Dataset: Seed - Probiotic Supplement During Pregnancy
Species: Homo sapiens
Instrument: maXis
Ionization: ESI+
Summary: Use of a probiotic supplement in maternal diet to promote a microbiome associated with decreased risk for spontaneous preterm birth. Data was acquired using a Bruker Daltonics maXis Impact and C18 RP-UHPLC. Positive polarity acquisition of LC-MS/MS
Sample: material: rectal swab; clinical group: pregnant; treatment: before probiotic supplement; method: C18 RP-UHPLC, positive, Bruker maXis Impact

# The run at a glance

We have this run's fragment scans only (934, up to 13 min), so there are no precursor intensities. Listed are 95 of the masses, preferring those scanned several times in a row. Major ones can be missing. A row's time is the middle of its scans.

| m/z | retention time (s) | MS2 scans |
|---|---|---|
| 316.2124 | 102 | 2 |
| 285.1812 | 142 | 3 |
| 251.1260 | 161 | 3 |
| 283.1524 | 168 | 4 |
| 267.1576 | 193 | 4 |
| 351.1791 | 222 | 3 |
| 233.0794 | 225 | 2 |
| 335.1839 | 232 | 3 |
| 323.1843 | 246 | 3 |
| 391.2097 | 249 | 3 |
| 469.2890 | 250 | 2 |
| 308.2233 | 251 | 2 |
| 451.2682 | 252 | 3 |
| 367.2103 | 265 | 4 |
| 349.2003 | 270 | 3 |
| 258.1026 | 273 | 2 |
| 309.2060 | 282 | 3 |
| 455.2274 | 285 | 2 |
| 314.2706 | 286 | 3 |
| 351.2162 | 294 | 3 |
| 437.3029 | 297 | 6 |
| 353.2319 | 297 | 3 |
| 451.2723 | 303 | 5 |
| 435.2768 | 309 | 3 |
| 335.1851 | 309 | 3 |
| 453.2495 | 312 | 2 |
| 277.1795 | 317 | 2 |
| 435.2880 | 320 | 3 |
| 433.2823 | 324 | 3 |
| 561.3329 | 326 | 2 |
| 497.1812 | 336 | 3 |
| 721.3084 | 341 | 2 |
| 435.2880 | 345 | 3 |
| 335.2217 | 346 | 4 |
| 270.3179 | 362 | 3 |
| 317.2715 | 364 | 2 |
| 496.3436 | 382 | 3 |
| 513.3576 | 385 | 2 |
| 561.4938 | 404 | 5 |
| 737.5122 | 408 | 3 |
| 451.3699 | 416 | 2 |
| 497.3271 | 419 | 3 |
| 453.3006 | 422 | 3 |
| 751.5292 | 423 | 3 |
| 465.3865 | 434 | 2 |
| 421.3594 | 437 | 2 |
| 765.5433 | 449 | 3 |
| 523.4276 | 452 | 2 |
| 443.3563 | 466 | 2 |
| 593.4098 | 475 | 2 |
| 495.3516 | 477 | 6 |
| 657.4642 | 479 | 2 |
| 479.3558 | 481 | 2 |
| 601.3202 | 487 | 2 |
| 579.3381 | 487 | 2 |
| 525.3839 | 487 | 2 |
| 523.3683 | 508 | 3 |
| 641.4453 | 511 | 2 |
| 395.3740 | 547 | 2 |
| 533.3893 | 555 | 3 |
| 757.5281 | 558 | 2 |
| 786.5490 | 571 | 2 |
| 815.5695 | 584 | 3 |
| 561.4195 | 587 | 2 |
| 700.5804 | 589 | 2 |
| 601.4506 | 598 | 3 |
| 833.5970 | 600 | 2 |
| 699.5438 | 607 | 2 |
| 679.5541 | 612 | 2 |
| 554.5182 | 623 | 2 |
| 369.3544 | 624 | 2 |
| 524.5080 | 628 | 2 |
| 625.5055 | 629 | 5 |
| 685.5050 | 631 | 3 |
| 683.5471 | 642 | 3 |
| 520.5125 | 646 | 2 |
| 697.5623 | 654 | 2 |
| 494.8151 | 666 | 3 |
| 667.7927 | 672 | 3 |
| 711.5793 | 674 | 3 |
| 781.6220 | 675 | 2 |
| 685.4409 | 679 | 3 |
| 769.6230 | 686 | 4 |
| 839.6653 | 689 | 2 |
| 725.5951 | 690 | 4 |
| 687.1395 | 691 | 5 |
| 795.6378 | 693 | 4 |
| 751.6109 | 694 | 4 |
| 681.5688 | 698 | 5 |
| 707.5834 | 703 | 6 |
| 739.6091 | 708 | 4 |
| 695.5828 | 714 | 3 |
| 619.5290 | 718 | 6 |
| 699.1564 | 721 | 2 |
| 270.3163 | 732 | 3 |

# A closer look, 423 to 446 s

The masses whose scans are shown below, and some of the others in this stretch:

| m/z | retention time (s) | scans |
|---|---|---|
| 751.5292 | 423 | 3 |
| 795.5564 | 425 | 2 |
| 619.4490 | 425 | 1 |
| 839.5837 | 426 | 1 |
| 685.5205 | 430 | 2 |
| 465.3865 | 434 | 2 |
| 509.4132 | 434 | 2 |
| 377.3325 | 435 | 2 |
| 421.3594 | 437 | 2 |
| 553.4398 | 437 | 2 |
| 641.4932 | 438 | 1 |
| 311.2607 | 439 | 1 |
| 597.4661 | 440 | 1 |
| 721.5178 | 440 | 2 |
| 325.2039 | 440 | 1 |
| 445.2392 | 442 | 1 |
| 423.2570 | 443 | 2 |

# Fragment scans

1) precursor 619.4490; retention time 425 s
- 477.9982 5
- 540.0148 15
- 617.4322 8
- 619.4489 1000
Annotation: Ion formula probably C31H64NaO10+. This ion alone may not settle the call.

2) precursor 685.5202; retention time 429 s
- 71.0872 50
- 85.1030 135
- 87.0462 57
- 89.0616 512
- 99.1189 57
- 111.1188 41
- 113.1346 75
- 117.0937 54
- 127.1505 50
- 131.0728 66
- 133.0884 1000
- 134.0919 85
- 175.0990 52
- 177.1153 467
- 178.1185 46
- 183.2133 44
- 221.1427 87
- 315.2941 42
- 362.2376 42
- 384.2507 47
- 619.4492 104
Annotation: Tentatively CCCCCCCCCCCCCOCCOCCOCCOCCOCCOCCOCCOCCOCCOCCOCCO or a related isomer (C35H72O12, [M+H]+). Confidence 0.50. Likely class: Organooxygen compounds.
Ranked candidates for C35H72O12 [M+H]+:
- CCCCCCCCCCCCCOCCOCCOCCOCCOCCOCCOCCOCCOCCOCCOCCO, p=42%
- CC(C)CCCCCCCCCCOCCOCCOCCOCCOCCOCCOCCOCCOCCOCCOCCO, p=5%
- something else, p=53%
Fragment ions:
- 71.0872 C5H11+
- 85.1030 C6H13+
- 87.0462 C4H7O2+
- 89.0616 C4H9O2+
- 99.1189 C7H15+
- 111.1188 C8H15+
- 113.1346 C8H17+
- 127.1505 C9H19+
- 131.0728 C6H11O3+
- 133.0884 C6H13O3+
- 175.0990 C8H15O4+
- 177.1153 C8H17O4+
- 183.2133 C13H27+
- 315.2941 C19H39O3+
- 619.4492 C33H63O10+

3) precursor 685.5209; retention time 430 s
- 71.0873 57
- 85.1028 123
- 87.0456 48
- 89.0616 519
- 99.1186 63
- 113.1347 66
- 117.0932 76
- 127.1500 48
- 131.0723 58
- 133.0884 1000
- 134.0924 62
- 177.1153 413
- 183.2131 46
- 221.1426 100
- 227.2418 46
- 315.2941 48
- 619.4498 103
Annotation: Tentatively CCCCCCCCCCCCCOCCOCCOCCOCCOCCOCCOCCOCCOCCOCCOCCO or a related isomer (C35H72O12, [M+H]+). Confidence 0.50. Likely class: Organooxygen compounds.
Ranked candidates for C35H72O12 [M+H]+:
- CCCCCCCCCCCCCOCCOCCOCCOCCOCCOCCOCCOCCOCCOCCOCCO, p=42%
- CC(C)CCCCCCCCCCOCCOCCOCCOCCOCCOCCOCCOCCOCCOCCOCCO, p=5%
- something else, p=53%
Fragment ions:
- 71.0873 C5H11+
- 85.1028 C6H13+
- 87.0456 C4H7O2+
- 89.0616 C4H9O2+
- 99.1186 C7H15+
- 113.1347 C8H17+
- 117.0932 C6H13O2+
- 127.1500 C9H19+
- 131.0723 C6H11O3+
- 133.0884 C6H13O3+
- 177.1153 C8H17O4+
- 183.2131 C13H27+
- 315.2941 C19H39O3+
- 619.4498 C33H63O10+

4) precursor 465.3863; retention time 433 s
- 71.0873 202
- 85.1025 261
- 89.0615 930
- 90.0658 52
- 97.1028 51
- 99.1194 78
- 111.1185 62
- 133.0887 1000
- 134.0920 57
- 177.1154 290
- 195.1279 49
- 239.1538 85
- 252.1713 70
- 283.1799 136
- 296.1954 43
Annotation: Composition C25H53O7+; not identified further. Confidence 0.98. Likely class: Organooxygen compounds.
Fragment ions:
- 71.0873 C5H11+
- 85.1025 C6H13+
- 97.1028 C7H13+
- 111.1185 C8H15+
- 177.1154 C8H17O4+
- 283.1799 C12H27O7+

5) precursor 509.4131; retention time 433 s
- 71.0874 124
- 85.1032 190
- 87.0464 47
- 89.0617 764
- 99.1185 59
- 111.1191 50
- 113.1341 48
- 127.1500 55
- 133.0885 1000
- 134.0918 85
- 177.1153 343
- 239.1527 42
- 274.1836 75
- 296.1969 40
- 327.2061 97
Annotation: Likely formula C27H56O8 ([M+H]+, ion C27H57O8+). This scan alone may not settle the call. Confidence 0.86.
Ranked candidates for C27H56O8 [M+H]+:
- CCCCCCCCCCCCCOCCOCCOCCOCCOCCOCCOCCO, p=14%
- CCCCCCCCCCCC(C)OCCOCCOCCOCCOCCOCCOCCO (in silico), p=6%
- CC(C)CCCCCCCCCCOCCOCCOCCOCCOCCOCCOCCO, p=3%
- something else, p=77%
Fragment ions:
- 71.0874 C5H11+
- 85.1032 C6H13+
- 87.0464 C4H7O2+
- 99.1185 C7H15+
- 111.1191 C8H15+
- 113.1341 C8H17+
- 127.1500 C9H19+
- 177.1153 C8H17O4+
- 239.1527 C10H23O6+
- 327.2061 C14H31O8+

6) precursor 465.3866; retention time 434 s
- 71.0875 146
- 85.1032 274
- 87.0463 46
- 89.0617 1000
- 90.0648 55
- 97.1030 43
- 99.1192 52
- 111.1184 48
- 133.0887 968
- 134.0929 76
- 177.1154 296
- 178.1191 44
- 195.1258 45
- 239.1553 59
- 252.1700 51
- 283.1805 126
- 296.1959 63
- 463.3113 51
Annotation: Likely formula C25H52O7 ([M+H]+, ion C25H53O7+). Confidence 0.87. Likely class: Organooxygen compounds. This scan alone may not settle the call.
Ranked candidates for C25H52O7 [M+H]+:
- CCCCCCCCCCCCCOCCOCCOCCOCCOCCOCCO, p=27%
- CC(C)CCCCCCCCCCOCCOCCOCCOCCOCCOCCO, p=4%
- something else, p=69%
Fragment ions:
- 71.0875 C5H11+
- 85.1032 C6H13+
- 87.0463 C4H7O2+
- 97.1030 C7H13+
- 99.1192 C7H15+
- 111.1184 C8H15+
- 177.1154 C8H17O4+
- 195.1258 C8H19O5+

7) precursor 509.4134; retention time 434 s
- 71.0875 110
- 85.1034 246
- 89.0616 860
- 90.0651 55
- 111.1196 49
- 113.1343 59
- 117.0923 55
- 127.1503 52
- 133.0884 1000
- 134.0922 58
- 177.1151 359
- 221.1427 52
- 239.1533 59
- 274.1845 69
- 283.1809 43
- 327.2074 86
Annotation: Likely formula C27H56O8 ([M+H]+, ion C27H57O8+). This scan alone may not settle the call. Confidence 0.83.
Ranked candidates for C27H56O8 [M+H]+:
- CCCCCCCCCCCCCOCCOCCOCCOCCOCCOCCOCCO, p=14%
- CCCCCCCCCCCC(C)OCCOCCOCCOCCOCCOCCOCCO (in silico), p=6%
- CC(C)CCCCCCCCCCOCCOCCOCCOCCOCCOCCOCCO, p=3%
- something else, p=77%
Fragment ions:
- 71.0875 C5H11+
- 85.1034 C6H13+
- 113.1343 C8H17+
- 117.0923 C6H13O2+
- 127.1503 C9H19+
- 239.1533 C10H23O6+
- 327.2074 C14H31O8+

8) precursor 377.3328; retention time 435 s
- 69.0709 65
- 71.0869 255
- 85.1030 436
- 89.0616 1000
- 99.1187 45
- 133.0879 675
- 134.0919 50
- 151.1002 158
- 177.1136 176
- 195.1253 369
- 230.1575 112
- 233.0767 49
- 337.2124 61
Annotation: Ion formula probably C21H45O5+. This scan alone may not settle the call. Confidence 0.74.
Ranked candidates for C21H44O5 [M+H]+:
- 2-[2-[2-(2-tridecoxyethoxy)ethoxy]ethoxy]ethanol, CCCCCCCCCCCCCOCCOCCOCCOCCO, p=28%
- something else, p=72%
Fragment ions:
- 69.0709 C5H9+
- 71.0869 C5H11+
- 85.1030 C6H13+
- 99.1187 C7H15+
- 195.1253 C8H19O5+

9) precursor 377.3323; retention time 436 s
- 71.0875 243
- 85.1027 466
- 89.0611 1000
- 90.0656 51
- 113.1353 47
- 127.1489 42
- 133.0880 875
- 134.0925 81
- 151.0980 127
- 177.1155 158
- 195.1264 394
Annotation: Likely formula C21H44O5 ([M+H]+, ion C21H45O5+). Confidence 0.98. Likely class: Organooxygen compounds.
Ranked candidates for C21H44O5 [M+H]+:
- 2-[2-[2-(2-tridecoxyethoxy)ethoxy]ethoxy]ethanol, CCCCCCCCCCCCCOCCOCCOCCOCCO, p=43%
- 2-[2-[2-[2-(11-methyldodecoxy)ethoxy]ethoxy]ethoxy]ethanol, CC(C)CCCCCCCCCCOCCOCCOCCOCCO, p=5%
- something else, p=52%
Fragment ions:
- 71.0875 C5H11+
- 85.1027 C6H13+
- 127.1489 C9H19+
- 151.0980 C6H15O4+

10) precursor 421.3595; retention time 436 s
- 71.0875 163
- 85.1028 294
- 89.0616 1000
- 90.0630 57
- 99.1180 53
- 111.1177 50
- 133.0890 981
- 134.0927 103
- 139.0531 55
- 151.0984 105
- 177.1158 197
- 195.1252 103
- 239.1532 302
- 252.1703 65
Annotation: Likely formula C23H48O6 ([M+H]+, ion C23H49O6+). Confidence 0.89. Likely class: Organooxygen compounds. This scan alone may not settle the call.
Ranked candidates for C23H48O6 [M+H]+:
- 2-[2-[2-[2-(2-tridecoxyethoxy)ethoxy]ethoxy]ethoxy]ethanol, CCCCCCCCCCCCCOCCOCCOCCOCCOCCO, p=42%
- CC(C)CC(C)CC(C)CC(C)COCCOCCOCCOCCOCCO, p=3%
- something else, p=55%
Fragment ions:
- 71.0875 C5H11+
- 85.1028 C6H13+
- 99.1180 C7H15+
- 111.1177 C8H15+
- 151.0984 C6H15O4+
- 195.1252 C8H19O5+
- 239.1532 C10H23O6+

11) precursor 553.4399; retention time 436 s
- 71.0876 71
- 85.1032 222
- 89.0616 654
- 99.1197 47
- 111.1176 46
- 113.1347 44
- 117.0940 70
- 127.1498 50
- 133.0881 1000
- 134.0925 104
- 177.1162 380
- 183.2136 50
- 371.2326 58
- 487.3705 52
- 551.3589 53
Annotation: Likely formula C29H60O9 ([M+H]+, ion C29H61O9+). This scan alone may not settle the call. Confidence 0.83.
Ranked candidates for C29H60O9 [M+H]+:
- CCCCCCCCCCCCCOCCOCCOCCOCCOCCOCCOCCOCCO, p=29%
- CC(C)CCCCCCCCCCOCCOCCOCCOCCOCCOCCOCCOCCO, p=4%
- something else, p=67%
Fragment ions:
- 71.0876 C5H11+
- 85.1032 C6H13+
- 89.0616 C4H9O2+
- 111.1176 C8H15+
- 113.1347 C8H17+
- 127.1498 C9H19+
- 133.0881 C6H13O3+
- 183.2136 C13H27+
- 371.2326 C16H35O9+
- 487.3705 C27H51O7+

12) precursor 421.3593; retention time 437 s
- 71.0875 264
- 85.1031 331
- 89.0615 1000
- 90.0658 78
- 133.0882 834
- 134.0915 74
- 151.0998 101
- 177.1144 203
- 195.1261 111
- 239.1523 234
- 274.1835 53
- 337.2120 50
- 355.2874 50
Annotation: Likely formula C23H48O6 ([M+H]+, ion C23H49O6+). Confidence 0.97. Likely class: Organooxygen compounds.
Ranked candidates for C23H48O6 [M+H]+:
- 2-[2-[2-[2-(2-tridecoxyethoxy)ethoxy]ethoxy]ethoxy]ethanol, CCCCCCCCCCCCCOCCOCCOCCOCCOCCO, p=47%
- CC(C)CC(C)CC(C)CC(C)COCCOCCOCCOCCOCCO, p=4%
- something else, p=49%
Fragment ions:
- 71.0875 C5H11+
- 85.1031 C6H13+
- 195.1261 C8H19O5+
- 239.1523 C10H23O6+
- 355.2874 C21H39O4+

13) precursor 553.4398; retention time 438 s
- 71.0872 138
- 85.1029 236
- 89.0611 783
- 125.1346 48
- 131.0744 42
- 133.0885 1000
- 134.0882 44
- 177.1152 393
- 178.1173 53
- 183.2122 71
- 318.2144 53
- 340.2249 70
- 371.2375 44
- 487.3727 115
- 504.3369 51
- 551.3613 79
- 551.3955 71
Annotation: Likely formula C29H60O9 ([M+H]+, ion C29H61O9+). This scan alone may not settle the call. Confidence 0.78.
Ranked candidates for C29H60O9 [M+H]+:
- CCCCCCCCCCCCCOCCOCCOCCOCCOCCOCCOCCOCCO, p=26%
- CC(C)CCCCCCCCCCOCCOCCOCCOCCOCCOCCOCCOCCO, p=3%
- something else, p=71%
Fragment ions:
- 71.0872 C5H11+
- 85.1029 C6H13+
- 89.0611 C4H9O2+
- 125.1346 C9H17+
- 133.0885 C6H13O3+
- 177.1152 C8H17O4+
- 183.2122 C13H27+

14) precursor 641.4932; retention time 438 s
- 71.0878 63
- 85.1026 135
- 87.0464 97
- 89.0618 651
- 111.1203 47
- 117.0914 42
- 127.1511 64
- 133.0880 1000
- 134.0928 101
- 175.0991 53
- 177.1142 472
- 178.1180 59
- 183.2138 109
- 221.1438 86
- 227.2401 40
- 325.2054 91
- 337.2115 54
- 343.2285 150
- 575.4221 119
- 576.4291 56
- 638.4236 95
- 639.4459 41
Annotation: Tentatively C13-Alcohol-10-ethoxylate, CCCCCCCCCCCCCOCCOCCOCCOCCOCCOCCOCCOCCOCCOCCO or a related isomer (C33H68O11, [M+H]+). Confidence 0.50. Likely class: Organooxygen compounds.
Ranked candidates for C33H68O11 [M+H]+:
- C13-Alcohol-10-ethoxylate, CCCCCCCCCCCCCOCCOCCOCCOCCOCCOCCOCCOCCOCCOCCO, p=34%
- CC(C)CCCCCCCCCCOCCOCCOCCOCCOCCOCCOCCOCCOCCOCCO, p=3%
- something else, p=63%
Fragment ions:
- 85.1026 C6H13+
- 87.0464 C4H7O2+
- 89.0618 C4H9O2+
- 117.0914 C6H13O2+
- 133.0880 C6H13O3+
- 175.0991 C8H15O4+
- 177.1142 C8H17O4+
- 183.2138 C13H27+
- 227.2401 C15H31O+
- 325.2054 C18H29O5+
- 343.2285 C22H31O3+
- 575.4221 C31H59O9+

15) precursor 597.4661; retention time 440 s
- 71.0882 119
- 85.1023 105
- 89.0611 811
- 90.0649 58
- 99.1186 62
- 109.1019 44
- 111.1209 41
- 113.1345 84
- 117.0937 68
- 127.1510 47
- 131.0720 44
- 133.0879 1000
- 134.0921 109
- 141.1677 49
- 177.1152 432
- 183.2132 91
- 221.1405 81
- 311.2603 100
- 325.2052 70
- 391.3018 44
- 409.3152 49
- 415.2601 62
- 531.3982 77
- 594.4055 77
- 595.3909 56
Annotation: Likely formula C31H64O10 ([M+H]+, ion C31H65O10+). Confidence 0.93. Likely class: Organooxygen compounds.
Ranked candidates for C31H64O10 [M+H]+:
- CCCCCCCCCCCCCOCCOCCOCCOCCOCCOCCOCCOCCOCCO, p=29%
- CC(C)CCCCCCCCCCOCCOCCOCCOCCOCCOCCOCCOCCOCCO, p=4%
- something else, p=67%
Fragment ions:
- 85.1023 C6H13+
- 89.0611 C4H9O2+
- 99.1186 C7H15+
- 109.1019 C8H13+
- 113.1345 C8H17+
- 131.0720 C6H11O3+
- 133.0879 C6H13O3+
- 177.1152 C8H17O4+
- 183.2132 C13H27+
- 221.1405 C10H21O5+
- 311.2603 C19H35O3+
- 325.2052 C18H29O5+
- 409.3152 C21H45O7+
- 415.2601 C18H39O10+
- 531.3982 C29H55O8+

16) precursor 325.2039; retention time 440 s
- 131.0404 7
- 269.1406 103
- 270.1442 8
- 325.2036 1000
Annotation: Ion formula probably C18H29O5+. Possibly formed in the source. Confidence 0.78.
Fragment ions:
- 269.1406 C14H21O5+ loss of C4H8
- 325.2036 C18H29O5+ precursor

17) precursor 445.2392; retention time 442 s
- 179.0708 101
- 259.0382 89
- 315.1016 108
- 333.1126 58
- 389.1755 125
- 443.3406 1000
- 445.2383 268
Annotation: Ion formula probably C20H39NaO7P+. This scan alone may not settle the call. Some main peaks are unassigned, so the spectrum may be mixed.

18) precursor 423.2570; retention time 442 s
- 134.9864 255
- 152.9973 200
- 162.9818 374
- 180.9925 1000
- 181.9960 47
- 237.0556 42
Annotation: Tentatively dibutyl 2-dibutoxyphosphorylbutanedioate, CCCCOC(=O)CC(C(=O)OCCCC)P(=O)(OCCCC)OCCCC (C20H39O7P, [M+H]+). Confidence 0.64. Likely class: Organic phosphonic acids and derivatives.
Ranked candidates for C20H39O7P [M+H]+:
- dibutyl 2-dibutoxyphosphorylbutanedioate, CCCCOC(=O)CC(C(=O)OCCCC)P(=O)(OCCCC)OCCCC, p=64%
- something else, p=36%
Fragment ions:
- 134.9864 C3H4O4P+
- 152.9973 C3H6O5P+
- 162.9818 C4H4O5P+
- 180.9925 C4H6O6P+
- 237.0556 C8H14O6P+

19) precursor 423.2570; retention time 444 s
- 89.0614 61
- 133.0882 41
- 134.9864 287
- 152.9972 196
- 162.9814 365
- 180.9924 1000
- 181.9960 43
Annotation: Tentatively dibutyl 2-dibutoxyphosphorylbutanedioate, CCCCOC(=O)CC(C(=O)OCCCC)P(=O)(OCCCC)OCCCC (C20H39O7P, [M+H]+). This scan alone may not settle the call. Confidence 0.57.
Ranked candidates for C20H39O7P [M+H]+:
- dibutyl 2-dibutoxyphosphorylbutanedioate, CCCCOC(=O)CC(C(=O)OCCCC)P(=O)(OCCCC)OCCCC, p=57%
- something else, p=43%
Fragment ions:
- 89.0614 C4H9O2+
- 133.0882 C6H13O3+
- 134.9864 C3H4O4P+
- 152.9972 C3H6O5P+
- 162.9814 C4H4O5P+
- 180.9924 C4H6O6P+

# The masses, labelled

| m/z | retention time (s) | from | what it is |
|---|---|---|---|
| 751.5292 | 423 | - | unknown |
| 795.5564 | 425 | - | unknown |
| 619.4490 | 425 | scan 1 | tentatively C31H64NaO10+ |
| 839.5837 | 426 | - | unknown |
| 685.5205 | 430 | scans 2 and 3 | tentatively CCCCCCCCCCCCCOCCOCCOCCOCCOCCOCCOCCOCCOCCOCCOCCO or an isomer, C35H72O12 [M+H]+, usually a lab contaminant |
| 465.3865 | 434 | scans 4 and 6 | probably C25H52O7 [M+H]+, in a PEG-type series, so probably a contaminant |
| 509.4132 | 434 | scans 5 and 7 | probably C27H56O8 [M+H]+, in a PEG-type series, so probably a contaminant |
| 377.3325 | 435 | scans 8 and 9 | probably C21H44O5 [M+H]+, in a PEG-type series, so probably a contaminant |
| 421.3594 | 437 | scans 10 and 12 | probably C23H48O6 [M+H]+, in a PEG-type series, so probably a contaminant |
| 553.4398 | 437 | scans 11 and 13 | probably C29H60O9 [M+H]+, in a PEG-type series, so probably a contaminant |
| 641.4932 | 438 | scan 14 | tentatively C13-Alcohol-10-ethoxylate or an isomer, C33H68O11 [M+H]+, usually a lab contaminant |
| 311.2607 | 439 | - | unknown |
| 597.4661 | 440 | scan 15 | probably C31H64O10 [M+H]+, in a PEG-type series, so probably a contaminant |
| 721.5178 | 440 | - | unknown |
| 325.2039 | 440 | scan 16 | tentatively C18H29O5+ |
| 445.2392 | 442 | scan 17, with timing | probably [M+Na]+ of the molecule that gives 423.2570 (tentatively dibutyl 2-dibutoxyphosphorylbutanedioate), usually a lab contaminant |
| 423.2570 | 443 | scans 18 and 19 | tentatively dibutyl 2-dibutoxyphosphorylbutanedioate, C20H39O7P [M+H]+, usually a lab contaminant |

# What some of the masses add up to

- At 443 s, 2 masses probably come from one molecule, tentatively dibutyl 2-dibutoxyphosphorylbutanedioate (C20H39O7P), usually a lab contaminant: 423.2570 [M+H]+ and 445.2392 [M+Na]+.